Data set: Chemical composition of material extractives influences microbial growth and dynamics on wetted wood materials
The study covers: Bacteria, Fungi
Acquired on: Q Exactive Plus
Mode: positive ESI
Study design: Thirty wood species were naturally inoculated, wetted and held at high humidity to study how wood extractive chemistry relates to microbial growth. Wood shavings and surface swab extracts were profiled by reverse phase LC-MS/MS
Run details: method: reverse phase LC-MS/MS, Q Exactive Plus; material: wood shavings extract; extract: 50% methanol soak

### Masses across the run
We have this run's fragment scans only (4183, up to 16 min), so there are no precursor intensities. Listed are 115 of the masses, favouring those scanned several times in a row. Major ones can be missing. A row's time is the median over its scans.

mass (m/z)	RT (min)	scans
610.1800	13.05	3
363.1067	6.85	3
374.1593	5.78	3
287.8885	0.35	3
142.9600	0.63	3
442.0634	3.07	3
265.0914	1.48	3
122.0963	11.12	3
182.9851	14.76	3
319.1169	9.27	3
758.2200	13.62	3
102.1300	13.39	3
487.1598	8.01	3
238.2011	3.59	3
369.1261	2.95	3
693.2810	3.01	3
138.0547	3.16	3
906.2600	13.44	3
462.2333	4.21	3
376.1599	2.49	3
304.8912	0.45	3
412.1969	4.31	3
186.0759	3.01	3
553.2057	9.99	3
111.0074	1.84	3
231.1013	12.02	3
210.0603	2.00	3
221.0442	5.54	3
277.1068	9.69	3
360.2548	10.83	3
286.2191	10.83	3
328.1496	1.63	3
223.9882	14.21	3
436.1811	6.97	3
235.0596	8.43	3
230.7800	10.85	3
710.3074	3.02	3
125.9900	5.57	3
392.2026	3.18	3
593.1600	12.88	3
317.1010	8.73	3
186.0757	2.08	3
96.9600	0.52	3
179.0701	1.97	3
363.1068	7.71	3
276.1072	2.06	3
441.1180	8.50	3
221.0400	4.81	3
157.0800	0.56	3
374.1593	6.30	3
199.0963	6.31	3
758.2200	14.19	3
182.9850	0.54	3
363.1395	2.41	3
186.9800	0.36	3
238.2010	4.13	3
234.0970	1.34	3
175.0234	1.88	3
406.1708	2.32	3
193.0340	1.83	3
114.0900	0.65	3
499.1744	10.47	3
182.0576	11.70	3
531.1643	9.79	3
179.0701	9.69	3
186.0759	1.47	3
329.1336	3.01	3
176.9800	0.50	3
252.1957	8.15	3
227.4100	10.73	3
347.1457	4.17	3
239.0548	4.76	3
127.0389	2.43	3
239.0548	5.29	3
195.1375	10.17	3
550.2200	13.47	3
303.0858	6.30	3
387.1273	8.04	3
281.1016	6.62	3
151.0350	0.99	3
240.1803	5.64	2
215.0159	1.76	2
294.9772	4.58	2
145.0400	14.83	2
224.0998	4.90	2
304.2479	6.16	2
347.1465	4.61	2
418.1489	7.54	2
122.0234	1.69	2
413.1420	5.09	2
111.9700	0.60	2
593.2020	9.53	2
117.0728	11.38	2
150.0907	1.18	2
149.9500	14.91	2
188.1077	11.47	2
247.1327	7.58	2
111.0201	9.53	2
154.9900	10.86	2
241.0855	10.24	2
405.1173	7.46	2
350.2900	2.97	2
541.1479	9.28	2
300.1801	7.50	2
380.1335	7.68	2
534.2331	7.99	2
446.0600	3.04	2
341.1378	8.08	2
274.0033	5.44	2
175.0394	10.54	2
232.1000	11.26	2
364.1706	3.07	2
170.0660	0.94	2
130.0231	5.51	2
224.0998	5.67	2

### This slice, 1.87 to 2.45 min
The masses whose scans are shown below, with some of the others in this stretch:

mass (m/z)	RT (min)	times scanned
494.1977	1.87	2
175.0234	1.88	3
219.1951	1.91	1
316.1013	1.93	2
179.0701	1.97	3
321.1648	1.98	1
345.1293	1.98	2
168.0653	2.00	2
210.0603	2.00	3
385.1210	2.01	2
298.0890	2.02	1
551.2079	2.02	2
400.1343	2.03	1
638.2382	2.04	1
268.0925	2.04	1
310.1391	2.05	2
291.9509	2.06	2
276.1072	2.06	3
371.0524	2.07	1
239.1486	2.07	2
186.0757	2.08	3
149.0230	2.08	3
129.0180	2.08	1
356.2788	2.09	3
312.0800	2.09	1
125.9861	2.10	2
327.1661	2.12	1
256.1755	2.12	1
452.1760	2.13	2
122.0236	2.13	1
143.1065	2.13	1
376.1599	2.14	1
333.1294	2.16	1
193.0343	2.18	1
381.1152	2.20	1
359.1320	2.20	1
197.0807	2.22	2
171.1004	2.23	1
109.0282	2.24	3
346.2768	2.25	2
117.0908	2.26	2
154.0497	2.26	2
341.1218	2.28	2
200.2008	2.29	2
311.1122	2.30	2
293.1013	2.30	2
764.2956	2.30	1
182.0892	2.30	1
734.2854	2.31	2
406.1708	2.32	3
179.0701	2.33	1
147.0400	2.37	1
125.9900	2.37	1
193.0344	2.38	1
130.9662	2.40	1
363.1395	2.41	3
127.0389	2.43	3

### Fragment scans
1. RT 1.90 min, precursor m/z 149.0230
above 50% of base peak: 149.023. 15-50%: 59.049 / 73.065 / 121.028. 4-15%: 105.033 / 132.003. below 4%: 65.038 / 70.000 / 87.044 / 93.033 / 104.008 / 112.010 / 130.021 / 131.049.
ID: Ion formula probably C8H5O3+. This scan alone may not settle the call.

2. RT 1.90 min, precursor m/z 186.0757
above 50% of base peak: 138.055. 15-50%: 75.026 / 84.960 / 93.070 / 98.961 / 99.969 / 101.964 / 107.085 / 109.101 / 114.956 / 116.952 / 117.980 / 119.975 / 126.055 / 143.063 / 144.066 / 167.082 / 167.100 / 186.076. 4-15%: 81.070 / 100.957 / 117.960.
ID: Assigned product ions: 144.066 C6H10NO3+, 138.055 C7H8NO2+, 126.055 C6H8NO2+. Composition C8H12NO4+; not identified further. Much of the strong signal is not assigned to this ion.

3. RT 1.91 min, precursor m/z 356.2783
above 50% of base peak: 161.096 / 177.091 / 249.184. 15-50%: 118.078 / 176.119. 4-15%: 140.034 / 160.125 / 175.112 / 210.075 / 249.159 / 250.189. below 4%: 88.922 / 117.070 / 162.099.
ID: Peaks explained: 177.091 C11H13O2+, 175.112 C12H15O+, 161.096 C11H13O+. Ion formula probably C20H38NO4+. Estimated probability 0.78.

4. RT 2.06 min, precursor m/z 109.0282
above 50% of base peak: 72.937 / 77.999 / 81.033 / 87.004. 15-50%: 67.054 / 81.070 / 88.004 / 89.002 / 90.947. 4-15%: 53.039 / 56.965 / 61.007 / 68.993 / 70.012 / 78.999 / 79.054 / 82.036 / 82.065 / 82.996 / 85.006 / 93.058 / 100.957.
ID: Composition C6H5O2+; not identified further. Much of the strong signal is not assigned to this ion.

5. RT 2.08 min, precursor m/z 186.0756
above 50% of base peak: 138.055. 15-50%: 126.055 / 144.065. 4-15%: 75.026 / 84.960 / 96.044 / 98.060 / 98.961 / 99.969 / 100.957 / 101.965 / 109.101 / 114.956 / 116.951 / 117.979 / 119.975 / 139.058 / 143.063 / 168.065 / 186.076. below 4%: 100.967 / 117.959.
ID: Ion formula probably C8H12NO4+. This scan alone may not settle the call. Estimated probability 0.87.

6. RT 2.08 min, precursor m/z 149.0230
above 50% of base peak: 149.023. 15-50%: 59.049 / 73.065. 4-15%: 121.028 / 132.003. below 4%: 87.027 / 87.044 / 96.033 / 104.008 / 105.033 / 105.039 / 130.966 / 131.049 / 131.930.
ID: Ion formula probably C8H5O3+. May be an in-source fragment.

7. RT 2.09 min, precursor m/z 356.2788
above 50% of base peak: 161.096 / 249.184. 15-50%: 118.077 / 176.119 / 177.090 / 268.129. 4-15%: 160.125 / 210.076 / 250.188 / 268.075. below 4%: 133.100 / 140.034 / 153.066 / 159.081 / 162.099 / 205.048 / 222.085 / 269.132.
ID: [M+NH4]+ of C20H34O4; best candidate, uncertain: 1,4-bis(2-tert-butylperoxypropan-2-yl)benzene, CC(C)(C)OOC(C)(C)c1ccc(C(C)(C)OOC(C)(C)C)cc1. Estimated probability 0.56.
Chance of each structure for C20H34O4 [M+NH4]+: 1,4-bis(2-tert-butylperoxypropan-2-yl)benzene, CC(C)(C)OOC(C)(C)c1ccc(C(C)(C)OOC(C)(C)C)cc1, p=56%; other, p=44%

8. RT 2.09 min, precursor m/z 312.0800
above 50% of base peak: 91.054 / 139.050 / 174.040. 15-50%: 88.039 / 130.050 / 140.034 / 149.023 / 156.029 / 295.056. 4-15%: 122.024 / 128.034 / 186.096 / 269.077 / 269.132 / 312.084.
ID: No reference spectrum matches. Formula candidates: C10H15N3NaO7+ 0.53; C12H14N3O7+ 0.25. Top candidate: [M+Na]+ of C10H15N3O7. Small ions: 140.034 C6H6NO3+, 130.050 C5H8NO3+, 128.034 C5H6NO3+, 91.054 C7H7+, 88.039 C3H6NO2+. Often a marker: 91.054 (benzyl or tropylium); isomers are possible.

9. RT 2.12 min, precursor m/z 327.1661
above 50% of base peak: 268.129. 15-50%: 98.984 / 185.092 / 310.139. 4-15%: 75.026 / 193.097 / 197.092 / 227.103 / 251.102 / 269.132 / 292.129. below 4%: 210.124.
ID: Ion formula probably C14H23N4O5+. Estimated probability 0.64.

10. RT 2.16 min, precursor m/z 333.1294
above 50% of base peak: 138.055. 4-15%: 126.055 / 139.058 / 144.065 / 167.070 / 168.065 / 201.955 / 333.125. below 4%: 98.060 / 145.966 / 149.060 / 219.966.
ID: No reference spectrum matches. Formula candidates: C13H21N2O8+ 0.23.

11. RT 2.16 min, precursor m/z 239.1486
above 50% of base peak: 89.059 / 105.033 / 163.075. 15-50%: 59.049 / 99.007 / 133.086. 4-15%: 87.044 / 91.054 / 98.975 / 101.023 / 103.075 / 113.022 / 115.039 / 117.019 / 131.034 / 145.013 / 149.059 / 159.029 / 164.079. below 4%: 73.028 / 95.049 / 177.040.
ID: Assigned ions: 133.086 C6H13O3+, 115.039 C5H7O3+, 105.033 C7H5O+, 99.007 C4H3O3+, 89.059 C4H9O2+, 59.049 C3H7O+. [M+H]+ of C10H22O6; best candidate, uncertain: pentaethylene glycol, OCCOCCOCCOCCOCCO. Estimated probability 0.52.
Chance of each structure for C10H22O6 [M+H]+: pentaethylene glycol, OCCOCCOCCOCCOCCO, p=52%; other, p=48%

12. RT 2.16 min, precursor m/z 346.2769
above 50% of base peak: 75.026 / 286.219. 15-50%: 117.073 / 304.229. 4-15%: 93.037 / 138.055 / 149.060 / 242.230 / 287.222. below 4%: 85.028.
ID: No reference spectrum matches. Formula candidates: C19H40NO2S+ 0.20. Precursor loses C3H6 to 304.229.

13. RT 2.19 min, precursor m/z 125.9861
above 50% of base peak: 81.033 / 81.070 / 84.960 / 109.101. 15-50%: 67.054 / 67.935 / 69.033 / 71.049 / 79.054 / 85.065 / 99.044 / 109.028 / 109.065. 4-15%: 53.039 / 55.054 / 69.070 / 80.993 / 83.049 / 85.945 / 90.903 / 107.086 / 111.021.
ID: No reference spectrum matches. No formula scored well.

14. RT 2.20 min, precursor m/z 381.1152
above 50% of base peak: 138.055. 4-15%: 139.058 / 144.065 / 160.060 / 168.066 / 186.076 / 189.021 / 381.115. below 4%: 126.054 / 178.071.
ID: Composition C16H22NaO9+; not identified further. Another ion of the same compound would help confirm this. Much of the strong signal is not assigned to this ion.

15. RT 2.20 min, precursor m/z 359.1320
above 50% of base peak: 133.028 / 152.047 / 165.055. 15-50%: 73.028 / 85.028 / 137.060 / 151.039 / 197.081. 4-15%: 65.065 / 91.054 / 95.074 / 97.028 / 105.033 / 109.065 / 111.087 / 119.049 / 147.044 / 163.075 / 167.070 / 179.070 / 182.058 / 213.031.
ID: Ion formula probably C16H23O9+. Another ion of the same compound would help confirm this. Estimated probability 0.60.

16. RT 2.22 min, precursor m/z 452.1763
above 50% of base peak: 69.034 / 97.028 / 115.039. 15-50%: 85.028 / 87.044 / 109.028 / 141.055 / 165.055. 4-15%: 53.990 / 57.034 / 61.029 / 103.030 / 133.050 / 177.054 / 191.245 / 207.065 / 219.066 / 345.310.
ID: Tentatively COc1cc(OC2OC(COC3OCC(O)(CO)C3O)C(O)C(O)C2O)ccc1O or a related isomer (C18H26O12, [M+NH4]+). Estimated probability 0.52.
Chance of each structure for C18H26O12 [M+NH4]+: COc1cc(OC2OC(COC3OCC(O)(CO)C3O)C(O)C(O)C2O)ccc1O, p=32%; COc1cc(OC2OC(CO)C(O)C(O)C2OC2OCC(O)(CO)C2O)ccc1O, p=5%; other, p=63%

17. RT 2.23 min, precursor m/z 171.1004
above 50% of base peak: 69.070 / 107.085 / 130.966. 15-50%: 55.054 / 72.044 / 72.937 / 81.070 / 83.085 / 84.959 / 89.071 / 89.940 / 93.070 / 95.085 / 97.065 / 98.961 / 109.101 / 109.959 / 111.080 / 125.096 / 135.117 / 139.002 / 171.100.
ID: Ion formula probably C9H15O3+. This scan alone may not settle the call. Estimated probability 0.79.

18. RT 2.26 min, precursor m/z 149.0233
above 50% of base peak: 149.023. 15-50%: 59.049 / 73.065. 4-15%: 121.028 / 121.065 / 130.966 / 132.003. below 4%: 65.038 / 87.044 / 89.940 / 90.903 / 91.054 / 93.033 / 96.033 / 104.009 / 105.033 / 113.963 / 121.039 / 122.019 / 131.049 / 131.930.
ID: Ion formula probably C8H5O3+. May be an in-source fragment.

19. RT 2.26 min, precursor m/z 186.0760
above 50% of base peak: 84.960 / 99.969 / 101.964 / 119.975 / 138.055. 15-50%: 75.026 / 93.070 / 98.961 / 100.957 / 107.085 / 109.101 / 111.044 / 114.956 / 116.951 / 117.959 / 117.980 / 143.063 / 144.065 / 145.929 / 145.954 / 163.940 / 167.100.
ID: Ion formula probably C8H12NO4+. The call may need more than this one scan. Much of the strong signal is not assigned to this ion.

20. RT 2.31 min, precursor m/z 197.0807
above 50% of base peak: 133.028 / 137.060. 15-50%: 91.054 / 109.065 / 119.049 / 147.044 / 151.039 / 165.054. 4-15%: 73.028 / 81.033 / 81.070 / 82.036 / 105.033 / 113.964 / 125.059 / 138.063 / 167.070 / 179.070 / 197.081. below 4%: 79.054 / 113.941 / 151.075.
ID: Composition C10H13O4+; not identified further. This scan alone may not settle the call. Estimated probability 0.98.

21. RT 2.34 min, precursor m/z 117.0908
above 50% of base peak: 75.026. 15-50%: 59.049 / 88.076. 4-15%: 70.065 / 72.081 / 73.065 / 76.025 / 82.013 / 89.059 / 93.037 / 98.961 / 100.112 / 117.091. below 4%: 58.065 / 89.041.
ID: Composition C6H13O2+; not identified further. This scan alone may not settle the call. Much of the strong signal is not assigned to this ion.

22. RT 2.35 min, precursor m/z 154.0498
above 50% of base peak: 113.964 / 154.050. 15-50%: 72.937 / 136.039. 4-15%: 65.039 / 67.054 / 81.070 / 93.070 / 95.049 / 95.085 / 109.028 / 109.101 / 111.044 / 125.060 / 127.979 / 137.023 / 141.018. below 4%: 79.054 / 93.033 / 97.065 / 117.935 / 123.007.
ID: C7H8NO3+; most likely C7H7NO3 as [M+H]+. No structure assigned.

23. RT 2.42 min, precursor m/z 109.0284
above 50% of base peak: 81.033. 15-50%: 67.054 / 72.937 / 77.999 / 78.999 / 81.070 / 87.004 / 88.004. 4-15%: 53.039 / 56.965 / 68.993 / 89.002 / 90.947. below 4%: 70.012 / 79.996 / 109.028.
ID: Assigned product ions: 81.033 C5H5O+, 53.039 C4H5+. Composition C6H5O2+; not identified further.

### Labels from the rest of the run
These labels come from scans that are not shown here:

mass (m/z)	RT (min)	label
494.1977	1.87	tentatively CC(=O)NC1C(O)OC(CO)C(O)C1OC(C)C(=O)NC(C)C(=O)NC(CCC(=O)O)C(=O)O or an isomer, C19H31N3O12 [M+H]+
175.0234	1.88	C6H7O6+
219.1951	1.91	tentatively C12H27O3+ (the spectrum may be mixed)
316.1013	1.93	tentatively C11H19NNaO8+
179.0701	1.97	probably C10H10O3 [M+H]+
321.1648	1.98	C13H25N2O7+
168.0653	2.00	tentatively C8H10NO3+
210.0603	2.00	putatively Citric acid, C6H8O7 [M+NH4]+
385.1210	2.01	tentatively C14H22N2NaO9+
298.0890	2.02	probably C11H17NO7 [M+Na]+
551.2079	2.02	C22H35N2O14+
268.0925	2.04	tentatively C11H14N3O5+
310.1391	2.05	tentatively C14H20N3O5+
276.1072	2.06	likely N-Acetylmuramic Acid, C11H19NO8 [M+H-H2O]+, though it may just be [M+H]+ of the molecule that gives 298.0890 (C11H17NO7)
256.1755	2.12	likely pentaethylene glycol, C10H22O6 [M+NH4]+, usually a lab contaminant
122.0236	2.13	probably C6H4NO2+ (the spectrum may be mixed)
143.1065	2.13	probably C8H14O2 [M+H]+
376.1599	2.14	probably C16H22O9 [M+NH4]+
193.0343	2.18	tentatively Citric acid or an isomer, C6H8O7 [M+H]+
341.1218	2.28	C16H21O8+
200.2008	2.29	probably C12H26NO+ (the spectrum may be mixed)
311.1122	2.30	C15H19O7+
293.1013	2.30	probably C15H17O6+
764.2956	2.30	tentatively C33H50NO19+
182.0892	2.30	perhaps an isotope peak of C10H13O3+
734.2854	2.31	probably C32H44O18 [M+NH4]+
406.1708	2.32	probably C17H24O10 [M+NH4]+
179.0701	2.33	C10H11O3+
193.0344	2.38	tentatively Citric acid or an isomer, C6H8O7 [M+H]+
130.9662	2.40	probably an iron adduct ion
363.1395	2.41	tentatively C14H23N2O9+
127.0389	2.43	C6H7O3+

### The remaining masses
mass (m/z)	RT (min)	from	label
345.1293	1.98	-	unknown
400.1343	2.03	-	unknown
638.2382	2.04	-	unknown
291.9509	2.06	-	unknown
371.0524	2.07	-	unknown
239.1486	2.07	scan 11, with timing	probably [M+H]+ of the molecule that gives 256.1755 (likely pentaethylene glycol), usually a lab contaminant
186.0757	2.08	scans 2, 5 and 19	probably C8H12NO4+ (the spectrum may be mixed)
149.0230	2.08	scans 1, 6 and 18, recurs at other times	tentatively C8H5O3+ (perhaps background, or a peak's tail)
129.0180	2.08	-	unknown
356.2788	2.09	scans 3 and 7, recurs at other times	tentatively 1,4-bis(2-tert-butylperoxypropan-2-yl)benzene, C20H34O4 [M+NH4]+, usually a lab contaminant (perhaps background, or a peak's tail)
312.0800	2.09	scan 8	unknown
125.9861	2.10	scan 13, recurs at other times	unknown (perhaps background, or a peak's tail)
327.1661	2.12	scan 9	tentatively C14H23N4O5+
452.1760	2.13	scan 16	tentatively COc1cc(OC2OC(COC3OCC(O)(CO)C3O)C(O)C(O)C2O)ccc1O or an isomer, C18H26O12 [M+NH4]+
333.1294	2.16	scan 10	unknown
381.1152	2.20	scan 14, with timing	probably [M+Na]+ of the molecule that gives 376.1599 (C16H22O9)
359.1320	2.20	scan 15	tentatively C16H23O9+
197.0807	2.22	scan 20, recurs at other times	probably C10H13O4+ (perhaps background, or a peak's tail)
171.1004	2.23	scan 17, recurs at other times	tentatively C9H15O3+ (perhaps background, or a peak's tail)
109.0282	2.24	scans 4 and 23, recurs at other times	probably C6H5O2+ (the spectrum may be mixed) (perhaps background, or a peak's tail)
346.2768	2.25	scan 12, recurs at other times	unknown (perhaps background, or a peak's tail)
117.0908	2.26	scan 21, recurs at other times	probably C6H13O2+ (the spectrum may be mixed) (perhaps background, or a peak's tail)
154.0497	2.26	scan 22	probably C7H7NO3 [M+H]+
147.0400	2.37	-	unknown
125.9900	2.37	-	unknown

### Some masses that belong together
- At 2.12 min, 2 masses probably come from one molecule, likely pentaethylene glycol (C10H22O6), usually a lab contaminant: 256.1755 [M+NH4]+ and 239.1486 [M+H]+.
- At 2.14 min, 2 masses probably come from one molecule, C16H22O9: 376.1599 [M+NH4]+ and 381.1152 [M+Na]+.